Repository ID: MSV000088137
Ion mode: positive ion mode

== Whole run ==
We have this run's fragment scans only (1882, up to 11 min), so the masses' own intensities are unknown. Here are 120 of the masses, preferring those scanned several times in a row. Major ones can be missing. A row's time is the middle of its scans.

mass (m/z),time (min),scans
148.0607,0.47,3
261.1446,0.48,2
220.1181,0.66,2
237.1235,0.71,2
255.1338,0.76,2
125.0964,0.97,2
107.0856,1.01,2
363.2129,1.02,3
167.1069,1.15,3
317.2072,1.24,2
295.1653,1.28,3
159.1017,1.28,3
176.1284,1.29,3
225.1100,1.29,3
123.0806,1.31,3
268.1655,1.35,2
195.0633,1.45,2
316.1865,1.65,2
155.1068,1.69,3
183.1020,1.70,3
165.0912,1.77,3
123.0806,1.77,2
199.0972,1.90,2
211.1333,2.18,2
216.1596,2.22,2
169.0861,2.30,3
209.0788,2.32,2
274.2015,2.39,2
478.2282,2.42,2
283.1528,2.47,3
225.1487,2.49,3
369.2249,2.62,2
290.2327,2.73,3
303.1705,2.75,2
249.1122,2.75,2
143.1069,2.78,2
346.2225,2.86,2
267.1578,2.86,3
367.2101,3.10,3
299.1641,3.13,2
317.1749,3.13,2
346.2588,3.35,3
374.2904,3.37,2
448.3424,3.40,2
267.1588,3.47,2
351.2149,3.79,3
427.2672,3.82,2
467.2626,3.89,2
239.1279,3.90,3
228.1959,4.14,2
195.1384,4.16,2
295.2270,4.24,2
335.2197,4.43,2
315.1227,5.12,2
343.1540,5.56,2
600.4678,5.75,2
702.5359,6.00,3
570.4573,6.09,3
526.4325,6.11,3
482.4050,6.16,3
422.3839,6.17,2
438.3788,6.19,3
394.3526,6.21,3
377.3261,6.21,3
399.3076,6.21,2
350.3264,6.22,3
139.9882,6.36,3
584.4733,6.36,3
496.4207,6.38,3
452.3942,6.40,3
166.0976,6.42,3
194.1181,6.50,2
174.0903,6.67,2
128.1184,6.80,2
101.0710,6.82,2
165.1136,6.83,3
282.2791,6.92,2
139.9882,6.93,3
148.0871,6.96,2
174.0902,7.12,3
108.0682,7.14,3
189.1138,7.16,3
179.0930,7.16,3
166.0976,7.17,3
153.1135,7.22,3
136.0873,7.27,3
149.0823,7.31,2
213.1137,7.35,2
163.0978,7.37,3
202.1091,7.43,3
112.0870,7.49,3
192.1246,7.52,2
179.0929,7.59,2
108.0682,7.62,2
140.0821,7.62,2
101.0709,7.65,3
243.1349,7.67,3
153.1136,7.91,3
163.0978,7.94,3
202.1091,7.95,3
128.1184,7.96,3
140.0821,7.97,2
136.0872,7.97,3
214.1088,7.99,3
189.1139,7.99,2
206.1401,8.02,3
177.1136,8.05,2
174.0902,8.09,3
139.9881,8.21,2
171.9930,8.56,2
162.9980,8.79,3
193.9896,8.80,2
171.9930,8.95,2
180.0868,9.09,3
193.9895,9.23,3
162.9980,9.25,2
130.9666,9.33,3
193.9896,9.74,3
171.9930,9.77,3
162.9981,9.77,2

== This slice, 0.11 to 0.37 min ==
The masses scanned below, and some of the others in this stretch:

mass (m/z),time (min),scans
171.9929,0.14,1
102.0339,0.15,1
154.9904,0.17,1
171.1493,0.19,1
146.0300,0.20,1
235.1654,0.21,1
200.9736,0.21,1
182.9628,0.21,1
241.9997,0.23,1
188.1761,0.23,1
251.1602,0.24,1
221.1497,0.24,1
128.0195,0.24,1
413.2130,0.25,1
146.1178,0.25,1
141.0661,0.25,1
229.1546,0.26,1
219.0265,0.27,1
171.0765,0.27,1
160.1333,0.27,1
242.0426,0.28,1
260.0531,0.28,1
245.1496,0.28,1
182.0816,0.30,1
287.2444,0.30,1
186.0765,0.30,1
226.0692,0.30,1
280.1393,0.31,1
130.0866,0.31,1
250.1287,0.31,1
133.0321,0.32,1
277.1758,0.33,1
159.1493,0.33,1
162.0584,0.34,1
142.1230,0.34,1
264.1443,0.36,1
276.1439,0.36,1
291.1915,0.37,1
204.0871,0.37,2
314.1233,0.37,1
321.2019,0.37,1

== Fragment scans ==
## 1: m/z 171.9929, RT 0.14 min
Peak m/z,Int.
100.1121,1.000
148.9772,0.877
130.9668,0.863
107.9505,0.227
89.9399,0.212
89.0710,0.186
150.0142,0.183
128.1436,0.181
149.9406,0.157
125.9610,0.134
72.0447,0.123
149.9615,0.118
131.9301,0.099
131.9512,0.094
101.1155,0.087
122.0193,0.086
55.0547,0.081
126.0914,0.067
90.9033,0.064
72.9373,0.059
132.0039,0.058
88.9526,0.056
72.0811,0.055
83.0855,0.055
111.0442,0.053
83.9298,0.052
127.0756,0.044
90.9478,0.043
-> Reads as inorganic or metal-containing ion. (p = 0.80)

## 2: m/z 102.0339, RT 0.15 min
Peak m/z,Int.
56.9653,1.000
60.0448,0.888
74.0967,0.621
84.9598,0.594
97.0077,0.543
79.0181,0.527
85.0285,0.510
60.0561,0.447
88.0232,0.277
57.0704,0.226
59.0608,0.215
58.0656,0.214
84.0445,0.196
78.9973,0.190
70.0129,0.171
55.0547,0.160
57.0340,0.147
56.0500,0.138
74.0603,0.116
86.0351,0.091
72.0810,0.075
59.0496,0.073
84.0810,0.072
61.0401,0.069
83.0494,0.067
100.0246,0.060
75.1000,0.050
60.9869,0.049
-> No confident match or formula.

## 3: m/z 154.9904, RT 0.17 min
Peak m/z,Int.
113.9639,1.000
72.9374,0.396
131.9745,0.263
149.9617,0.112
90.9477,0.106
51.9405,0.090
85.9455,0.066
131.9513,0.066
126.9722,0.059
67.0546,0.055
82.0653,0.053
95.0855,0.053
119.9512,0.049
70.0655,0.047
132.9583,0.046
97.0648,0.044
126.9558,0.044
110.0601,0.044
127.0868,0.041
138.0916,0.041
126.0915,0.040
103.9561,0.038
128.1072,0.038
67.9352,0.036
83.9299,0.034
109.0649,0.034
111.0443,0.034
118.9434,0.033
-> Reads as inorganic or metal-containing ion. (p = 0.80)

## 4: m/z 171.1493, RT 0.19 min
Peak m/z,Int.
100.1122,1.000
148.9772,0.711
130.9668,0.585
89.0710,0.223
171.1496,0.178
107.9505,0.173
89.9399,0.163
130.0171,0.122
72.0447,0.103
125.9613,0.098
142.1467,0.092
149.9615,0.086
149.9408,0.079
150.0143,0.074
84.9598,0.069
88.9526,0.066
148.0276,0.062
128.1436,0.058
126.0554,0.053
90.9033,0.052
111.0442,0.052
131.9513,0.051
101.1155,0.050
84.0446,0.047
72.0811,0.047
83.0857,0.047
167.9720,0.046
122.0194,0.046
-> Likely formula C9H18N2O ([M+H]+, ion C9H19N2O+). Much of the strong signal is not assigned to this ion.

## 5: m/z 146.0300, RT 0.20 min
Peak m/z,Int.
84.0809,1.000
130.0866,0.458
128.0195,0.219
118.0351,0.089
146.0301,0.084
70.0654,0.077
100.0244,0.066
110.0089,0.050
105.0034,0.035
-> Likely magnesium adduct ion: MgC3H8NO4+. (p = 0.67)

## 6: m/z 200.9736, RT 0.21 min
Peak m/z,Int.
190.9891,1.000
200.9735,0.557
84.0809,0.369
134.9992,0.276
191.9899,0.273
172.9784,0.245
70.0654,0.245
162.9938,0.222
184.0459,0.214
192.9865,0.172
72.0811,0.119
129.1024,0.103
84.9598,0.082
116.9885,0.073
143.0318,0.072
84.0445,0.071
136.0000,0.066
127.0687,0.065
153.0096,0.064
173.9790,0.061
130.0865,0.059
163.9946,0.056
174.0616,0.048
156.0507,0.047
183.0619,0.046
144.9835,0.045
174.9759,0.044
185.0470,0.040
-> Likely calcium adduct ion: CaC8H3NO3+. This scan alone may not settle the call. (p = 0.91)

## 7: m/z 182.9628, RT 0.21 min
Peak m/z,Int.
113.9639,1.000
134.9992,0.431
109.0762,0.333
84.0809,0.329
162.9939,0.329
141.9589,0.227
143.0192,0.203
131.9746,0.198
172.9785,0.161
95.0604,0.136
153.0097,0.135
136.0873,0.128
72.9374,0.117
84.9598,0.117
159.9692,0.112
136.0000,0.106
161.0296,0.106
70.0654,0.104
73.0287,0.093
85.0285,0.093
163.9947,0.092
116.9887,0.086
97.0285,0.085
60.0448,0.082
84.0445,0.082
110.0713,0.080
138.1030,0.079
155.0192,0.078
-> Reads as inorganic or metal-containing ion. This scan alone may not settle the call. (p = 0.76)

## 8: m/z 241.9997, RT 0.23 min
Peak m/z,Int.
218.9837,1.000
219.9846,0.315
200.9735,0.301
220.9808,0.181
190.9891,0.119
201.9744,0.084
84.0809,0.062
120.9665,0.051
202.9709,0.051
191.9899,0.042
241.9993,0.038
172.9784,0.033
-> Reads as inorganic or metal-containing ion. (p = 0.80)

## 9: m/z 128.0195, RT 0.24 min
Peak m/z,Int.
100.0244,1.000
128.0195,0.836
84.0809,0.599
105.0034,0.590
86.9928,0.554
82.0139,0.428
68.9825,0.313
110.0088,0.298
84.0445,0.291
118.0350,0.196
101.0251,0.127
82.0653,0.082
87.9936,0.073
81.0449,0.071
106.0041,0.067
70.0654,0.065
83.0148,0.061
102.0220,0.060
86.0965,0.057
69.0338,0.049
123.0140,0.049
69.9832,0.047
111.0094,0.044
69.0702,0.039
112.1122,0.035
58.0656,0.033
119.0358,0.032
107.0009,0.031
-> Likely magnesium adduct ion: MgC3H6NO3+. (p = 0.73)

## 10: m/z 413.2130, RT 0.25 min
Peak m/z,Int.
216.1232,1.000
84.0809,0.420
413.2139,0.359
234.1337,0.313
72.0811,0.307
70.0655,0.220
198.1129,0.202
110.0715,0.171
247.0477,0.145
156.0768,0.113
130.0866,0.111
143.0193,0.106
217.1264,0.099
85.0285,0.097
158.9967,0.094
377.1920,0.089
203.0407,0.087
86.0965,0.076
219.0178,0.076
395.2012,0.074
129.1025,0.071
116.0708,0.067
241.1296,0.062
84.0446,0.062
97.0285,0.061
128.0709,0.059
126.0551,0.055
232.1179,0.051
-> Small ions: 156.0768 C6H10N3O2+, 130.0866 C6H12NO2+, 129.1025 C6H13N2O+, 128.0709 C6H10NO2+, 126.0551 C6H8NO2+, 116.0708 C5H10NO2+, 110.0715 C5H8N3+, 97.0285 C5H5O2+, 86.0965 C5H12N+, 85.0285 C4H5O2+, 84.0809 C5H10N+, 84.0446 C4H6NO+, 72.0811 C4H10N+, 70.0655 C4H8N+. Possible markers: 110.0715 (histidine immonium), 84.0809 (lysine or pipecolate immonium), 70.0655 (proline immonium).

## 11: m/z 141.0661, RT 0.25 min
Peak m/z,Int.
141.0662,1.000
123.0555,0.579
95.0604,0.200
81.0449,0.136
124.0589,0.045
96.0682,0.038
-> [M+H]+ of C6H8N2O2; best candidate, uncertain: imidazole propionate, O=C(O)CCc1c[nH]cn1. (p = 0.53). Likely class: Azoles.
Assigned peaks: 141.0662 C6H9N2O2+ precursor; 123.0555 C6H7N2O+; 95.0604 C5H7N2+; 81.0449 C4H5N2+
Structure candidates for C6H8N2O2 [M+H]+, most likely first: imidazole propionate, O=C(O)CCc1c[nH]cn1: 53%; 2-(1,2-dihydropyrazin-2-yl)acetic acid, O=C(O)CC1C=NC=CN1: 5%; other: 42%

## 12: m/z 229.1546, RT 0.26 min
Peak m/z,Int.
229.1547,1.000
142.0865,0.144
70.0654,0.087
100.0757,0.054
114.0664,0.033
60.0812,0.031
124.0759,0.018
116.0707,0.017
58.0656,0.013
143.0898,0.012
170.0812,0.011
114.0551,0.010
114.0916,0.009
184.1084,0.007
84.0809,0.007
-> [M]+ of C11H21N2O3; best candidate, uncertain: Tmap, CC(C(=O)N1CCCC1C(=O)[O-])[N+](C)(C)C. (p = 0.70).
Assigned peaks: 229.1547 C11H21N2O3+ precursor; 170.0812 C8H12NO3+; 142.0865 C7H12NO2+; 124.0759 C7H10NO+; 116.0707 C5H10NO2+; 114.0916 C6H12NO+; 114.0551 C5H8NO2+; 100.0757 C5H10NO+; 84.0809 C5H10N+; 70.0654 C4H8N+; 60.0812 C3H10N+; 58.0656 C3H8N+
Structure candidates for C11H20N2O3 [M]+, most likely first: Tmap, CC(C(=O)N1CCCC1C(=O)[O-])[N+](C)(C)C: 70%; other: 30%

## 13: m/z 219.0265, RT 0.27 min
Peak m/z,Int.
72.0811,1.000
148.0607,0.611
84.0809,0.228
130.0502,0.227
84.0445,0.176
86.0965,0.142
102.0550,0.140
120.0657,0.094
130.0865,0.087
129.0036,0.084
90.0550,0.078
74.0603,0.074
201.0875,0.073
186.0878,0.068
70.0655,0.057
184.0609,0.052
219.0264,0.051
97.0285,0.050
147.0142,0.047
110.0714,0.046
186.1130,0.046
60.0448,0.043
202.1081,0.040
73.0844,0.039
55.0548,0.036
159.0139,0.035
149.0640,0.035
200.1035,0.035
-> Small ions: 130.0502 C5H8NO3+, 102.0550 C4H8NO2+, 90.0550 C3H8NO2+, 84.0445 C4H6NO+, 74.0603 C3H8NO+, 70.0655 C4H8N+. Possible markers: 84.0445 (glutamate or glutamine fragment).

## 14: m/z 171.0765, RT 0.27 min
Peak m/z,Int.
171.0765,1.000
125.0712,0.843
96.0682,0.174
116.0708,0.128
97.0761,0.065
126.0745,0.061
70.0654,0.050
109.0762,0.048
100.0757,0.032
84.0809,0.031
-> [M+H]+ of C7H10N2O3; best candidate, uncertain: 1-methyl-5-imidazolelactic acid, Cn1cncc1CC(O)C(=O)O. (p = 0.63).
Assigned peaks: 171.0765 C7H11N2O3+ precursor; 125.0712 C6H9N2O+; 116.0708 C5H10NO2+; 109.0762 C6H9N2+; 97.0761 C5H9N2+; 70.0654 C4H8N+
Structure candidates for C7H10N2O3 [M+H]+, most likely first: 1-methyl-5-imidazolelactic acid, Cn1cncc1CC(O)C(=O)O: 63%; other: 37%

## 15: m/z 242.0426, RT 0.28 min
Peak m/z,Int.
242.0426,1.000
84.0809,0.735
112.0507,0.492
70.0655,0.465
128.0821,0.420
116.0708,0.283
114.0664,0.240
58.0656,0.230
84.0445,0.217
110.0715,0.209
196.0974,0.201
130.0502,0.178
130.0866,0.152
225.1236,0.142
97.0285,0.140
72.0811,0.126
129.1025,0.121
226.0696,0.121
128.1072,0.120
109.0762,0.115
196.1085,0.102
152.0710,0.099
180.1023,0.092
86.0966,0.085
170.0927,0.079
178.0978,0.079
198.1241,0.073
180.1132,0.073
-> Ion formula probably C8H13KNO5+. Another ion of the same compound would help confirm this. (p = 0.68).
Assigned peaks: 242.0426 C8H13KNO5+ precursor; 152.0710 C8H10NO2+; 130.0866 C6H12NO2+; 130.0502 C5H8NO3+; 116.0708 C5H10NO2+; 97.0285 C5H5O2+; 86.0966 C5H12N+; 84.0809 C5H10N+; 84.0445 C4H6NO+; 72.0811 C4H10N+; 70.0655 C4H8N+; 58.0656 C3H8N+

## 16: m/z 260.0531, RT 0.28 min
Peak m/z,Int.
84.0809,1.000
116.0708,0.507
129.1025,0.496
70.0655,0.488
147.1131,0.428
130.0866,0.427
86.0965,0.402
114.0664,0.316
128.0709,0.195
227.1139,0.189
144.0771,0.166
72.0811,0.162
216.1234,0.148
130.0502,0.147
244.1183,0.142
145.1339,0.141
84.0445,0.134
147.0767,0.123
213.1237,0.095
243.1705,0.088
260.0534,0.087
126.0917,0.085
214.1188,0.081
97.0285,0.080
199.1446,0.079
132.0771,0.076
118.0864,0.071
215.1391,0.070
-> Ion formula probably C8H15KNO6+. Another ion of the same compound would help confirm this. (p = 0.67).
Assigned peaks: 260.0534 C8H15KNO6+ precursor; 130.0866 C6H12NO2+; 130.0502 C5H8NO3+; 128.0709 C6H10NO2+; 126.0917 C7H12NO+; 118.0864 C5H12NO2+; 116.0708 C5H10NO2+; 97.0285 C5H5O2+; 86.0965 C5H12N+; 84.0809 C5H10N+; 84.0445 C4H6NO+; 72.0811 C4H10N+; 70.0655 C4H8N+

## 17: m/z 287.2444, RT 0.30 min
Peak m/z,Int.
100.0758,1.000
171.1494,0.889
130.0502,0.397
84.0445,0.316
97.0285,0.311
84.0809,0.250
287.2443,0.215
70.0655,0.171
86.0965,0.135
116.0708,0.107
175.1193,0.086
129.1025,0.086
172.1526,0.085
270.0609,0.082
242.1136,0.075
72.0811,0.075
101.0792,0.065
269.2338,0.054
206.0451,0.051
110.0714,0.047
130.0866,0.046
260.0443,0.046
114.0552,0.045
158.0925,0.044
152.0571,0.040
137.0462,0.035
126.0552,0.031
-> [M+H]+ of C14H30N4O2; best candidate, uncertain: N1,N12-Diacetylspermine, CC(=O)NCCCNCCCCNCCCNC(C)=O. (p = 0.65).
Assigned peaks: 287.2443 C14H31N4O2+ precursor; 269.2338 C14H29N4O+; 175.1193 C6H15N4O2+; 171.1494 C9H19N2O+; 158.0925 C6H12N3O2+; 130.0866 C6H12NO2+; 129.1025 C6H13N2O+; 116.0708 C5H10NO2+; 114.0552 C5H8NO2+; 110.0714 C5H8N3+; 100.0758 C5H10NO+; 97.0285 C5H5O2+; 86.0965 C5H12N+; 84.0809 C5H10N+; 84.0445 C4H6NO+; 72.0811 C4H10N+; 70.0655 C4H8N+
Structure candidates for C14H30N4O2 [M+H]+, most likely first: N1,N12-Diacetylspermine, CC(=O)NCCCNCCCCNCCCNC(C)=O: 65%; other: 35%

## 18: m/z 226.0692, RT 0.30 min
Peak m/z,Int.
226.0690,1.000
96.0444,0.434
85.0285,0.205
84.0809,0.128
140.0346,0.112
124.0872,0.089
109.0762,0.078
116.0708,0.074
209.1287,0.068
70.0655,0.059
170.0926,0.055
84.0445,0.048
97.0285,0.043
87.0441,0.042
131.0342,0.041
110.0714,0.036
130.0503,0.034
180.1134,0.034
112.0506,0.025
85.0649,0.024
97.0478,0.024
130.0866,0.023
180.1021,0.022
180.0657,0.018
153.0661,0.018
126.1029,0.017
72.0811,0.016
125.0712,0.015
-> Ion formula probably C8H13NNaO5+. This scan alone may not settle the call. (p = 0.65).
Assigned peaks: 226.0690 C8H13NNaO5+ precursor; 140.0346 C6H6NO3+; 131.0342 C5H7O4+; 130.0866 C6H12NO2+; 130.0503 C5H8NO3+; 116.0708 C5H10NO2+; 97.0285 C5H5O2+; 96.0444 C5H6NO+; 87.0441 C4H7O2+; 85.0649 C5H9O+; 85.0285 C4H5O2+; 84.0809 C5H10N+; 84.0445 C4H6NO+; 70.0655 C4H8N+

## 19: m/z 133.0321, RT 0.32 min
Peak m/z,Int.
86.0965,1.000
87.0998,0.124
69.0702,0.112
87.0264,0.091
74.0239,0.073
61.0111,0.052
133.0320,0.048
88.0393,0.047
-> Small ions: 69.0702 C5H9+.

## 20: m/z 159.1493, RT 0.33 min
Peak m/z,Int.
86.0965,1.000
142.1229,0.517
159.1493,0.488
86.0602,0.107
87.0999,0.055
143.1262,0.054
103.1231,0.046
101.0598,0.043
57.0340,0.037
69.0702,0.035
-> Neutral formula C8H18N2O ([M+H]+); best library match C3:0 Cadaverine, SMILES CCC(=O)NCCCCCN. No standard was run, so an isomer is possible.
Assigned peaks: 159.1493 C8H19N2O+ precursor; 142.1229 C8H16NO+; 103.1231 C5H15N2+ (piece *NCCCCCN); 86.0965 C5H12N+ (piece *CCCCCN); 86.0602 C4H8NO+ (piece *CNC(=O)CC); 69.0702 C5H9+; 57.0340 C3H5O+

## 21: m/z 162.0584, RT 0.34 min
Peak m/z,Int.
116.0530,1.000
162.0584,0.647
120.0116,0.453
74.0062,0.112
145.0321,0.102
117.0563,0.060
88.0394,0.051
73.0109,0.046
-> [M+H]+ of C6H11NO2S; best candidate, uncertain: S-allyl-L-cysteine, C=CCSCC(N)C(=O)O. (p = 0.58).
Assigned peaks: 162.0584 C6H12NO2S+ precursor; 145.0321 C6H9O2S+; 120.0116 C3H6NO2S+; 116.0530 C5H10NS+; 88.0394 C3H6NO2+; 74.0062 C2H4NS+; 73.0109 C3H5S+
Structure candidates for C6H11NO2S [M+H]+, most likely first: S-allyl-L-cysteine, C=CCSCC(N)C(=O)O: 58%; 6-methylthiomorpholine-3-carboxylic acid, CC1CNC(C(=O)O)CS1: 5%; 5-methylthiomorpholine-3-carboxylic acid, CC1CSCC(C(=O)O)N1: 3%; other: 34%

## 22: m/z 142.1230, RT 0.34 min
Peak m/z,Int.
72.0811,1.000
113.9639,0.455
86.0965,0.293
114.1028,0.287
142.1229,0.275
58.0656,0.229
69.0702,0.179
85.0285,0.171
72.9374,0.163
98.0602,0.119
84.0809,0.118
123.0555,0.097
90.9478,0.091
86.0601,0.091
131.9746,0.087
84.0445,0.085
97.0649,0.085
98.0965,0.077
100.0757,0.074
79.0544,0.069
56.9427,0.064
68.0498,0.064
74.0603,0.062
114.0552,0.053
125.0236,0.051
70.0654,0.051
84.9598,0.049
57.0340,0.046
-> Comes out with scan 20, and the two masses fit one molecule, C8H18N2O, as [M+H]+ there and [M+H-NH3]+ here. So this ion is probably C8H16NO+.
Assigned peaks: 142.1229 C8H16NO+ precursor; 100.0757 C5H10NO+; 98.0965 C6H12N+; 98.0602 C5H8NO+; 97.0649 C6H9O+; 86.0965 C5H12N+; 86.0601 C4H8NO+; 84.0809 C5H10N+; 84.0445 C4H6NO+; 79.0544 C6H7+; 74.0603 C3H8NO+; 72.0811 C4H10N+; 70.0654 C4H8N+; 69.0702 C5H9+; 68.0498 C4H6N+; 58.0656 C3H8N+; 57.0340 C3H5O+

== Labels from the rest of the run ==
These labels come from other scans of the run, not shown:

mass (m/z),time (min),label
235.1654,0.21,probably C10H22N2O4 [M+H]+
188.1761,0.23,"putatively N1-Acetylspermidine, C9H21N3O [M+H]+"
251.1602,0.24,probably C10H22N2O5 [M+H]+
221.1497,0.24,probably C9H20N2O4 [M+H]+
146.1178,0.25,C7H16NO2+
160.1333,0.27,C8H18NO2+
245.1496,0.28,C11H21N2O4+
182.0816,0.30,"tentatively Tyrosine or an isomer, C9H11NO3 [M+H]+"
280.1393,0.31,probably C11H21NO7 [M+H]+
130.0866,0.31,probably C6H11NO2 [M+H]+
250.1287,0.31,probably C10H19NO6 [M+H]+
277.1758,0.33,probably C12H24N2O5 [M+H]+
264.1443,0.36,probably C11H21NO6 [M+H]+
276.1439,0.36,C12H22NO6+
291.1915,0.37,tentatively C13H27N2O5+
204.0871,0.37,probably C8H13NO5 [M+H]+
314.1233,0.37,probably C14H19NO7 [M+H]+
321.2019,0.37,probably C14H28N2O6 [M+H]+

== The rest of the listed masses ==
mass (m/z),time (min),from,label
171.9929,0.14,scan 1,probably an inorganic or metal-containing ion
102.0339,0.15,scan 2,unassigned
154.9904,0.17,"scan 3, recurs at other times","probably an inorganic or metal-containing ion (perhaps background, or a peak's tail)"
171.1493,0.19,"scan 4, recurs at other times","probably C9H18N2O [M+H]+ (the spectrum may be mixed) (perhaps background, or a peak's tail)"
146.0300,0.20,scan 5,probably a magnesium adduct ion
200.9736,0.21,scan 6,probably a calcium adduct ion
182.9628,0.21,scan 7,probably an inorganic or metal-containing ion
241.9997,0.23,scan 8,probably an inorganic or metal-containing ion
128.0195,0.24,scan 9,probably a magnesium adduct ion
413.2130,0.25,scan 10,unassigned
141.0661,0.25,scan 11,"tentatively imidazole propionate, C6H8N2O2 [M+H]+"
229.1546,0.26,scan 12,"tentatively Tmap, C11H21N2O3 [M]+"
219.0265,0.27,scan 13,unassigned
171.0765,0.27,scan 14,"tentatively 1-methyl-5-imidazolelactic acid, C7H10N2O3 [M+H]+"
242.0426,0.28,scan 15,tentatively C8H13KNO5+
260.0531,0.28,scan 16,tentatively C8H15KNO6+
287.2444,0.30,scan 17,"tentatively N1,N12-Diacetylspermine, C14H30N4O2 [M+H]+"
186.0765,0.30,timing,probably [M+H-H2O]+ of the molecule that gives 204.0871 (C8H13NO5)
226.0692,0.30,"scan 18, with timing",probably [M+Na]+ of the molecule that gives 204.0871 (C8H13NO5)
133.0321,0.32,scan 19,unassigned
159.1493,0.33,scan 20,"putatively C3:0 Cadaverine, C8H18N2O [M+H]+"
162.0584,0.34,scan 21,"tentatively S-allyl-L-cysteine, C6H11NO2S [M+H]+"
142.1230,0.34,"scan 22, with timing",probably [M+H-NH3]+ of the molecule that gives 159.1493 (putatively C3:0 Cadaverine)

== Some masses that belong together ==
- At 0.33 min, 2 masses probably come from one molecule, putatively C3:0 Cadaverine (C8H18N2O): 159.1493 [M+H]+ and 142.1230 [M+H-NH3]+.
- At 0.37 min, 3 masses probably come from one molecule, C8H13NO5: 204.0871 [M+H]+, 226.0692 [M+Na]+ and 186.0765 [M+H-H2O]+.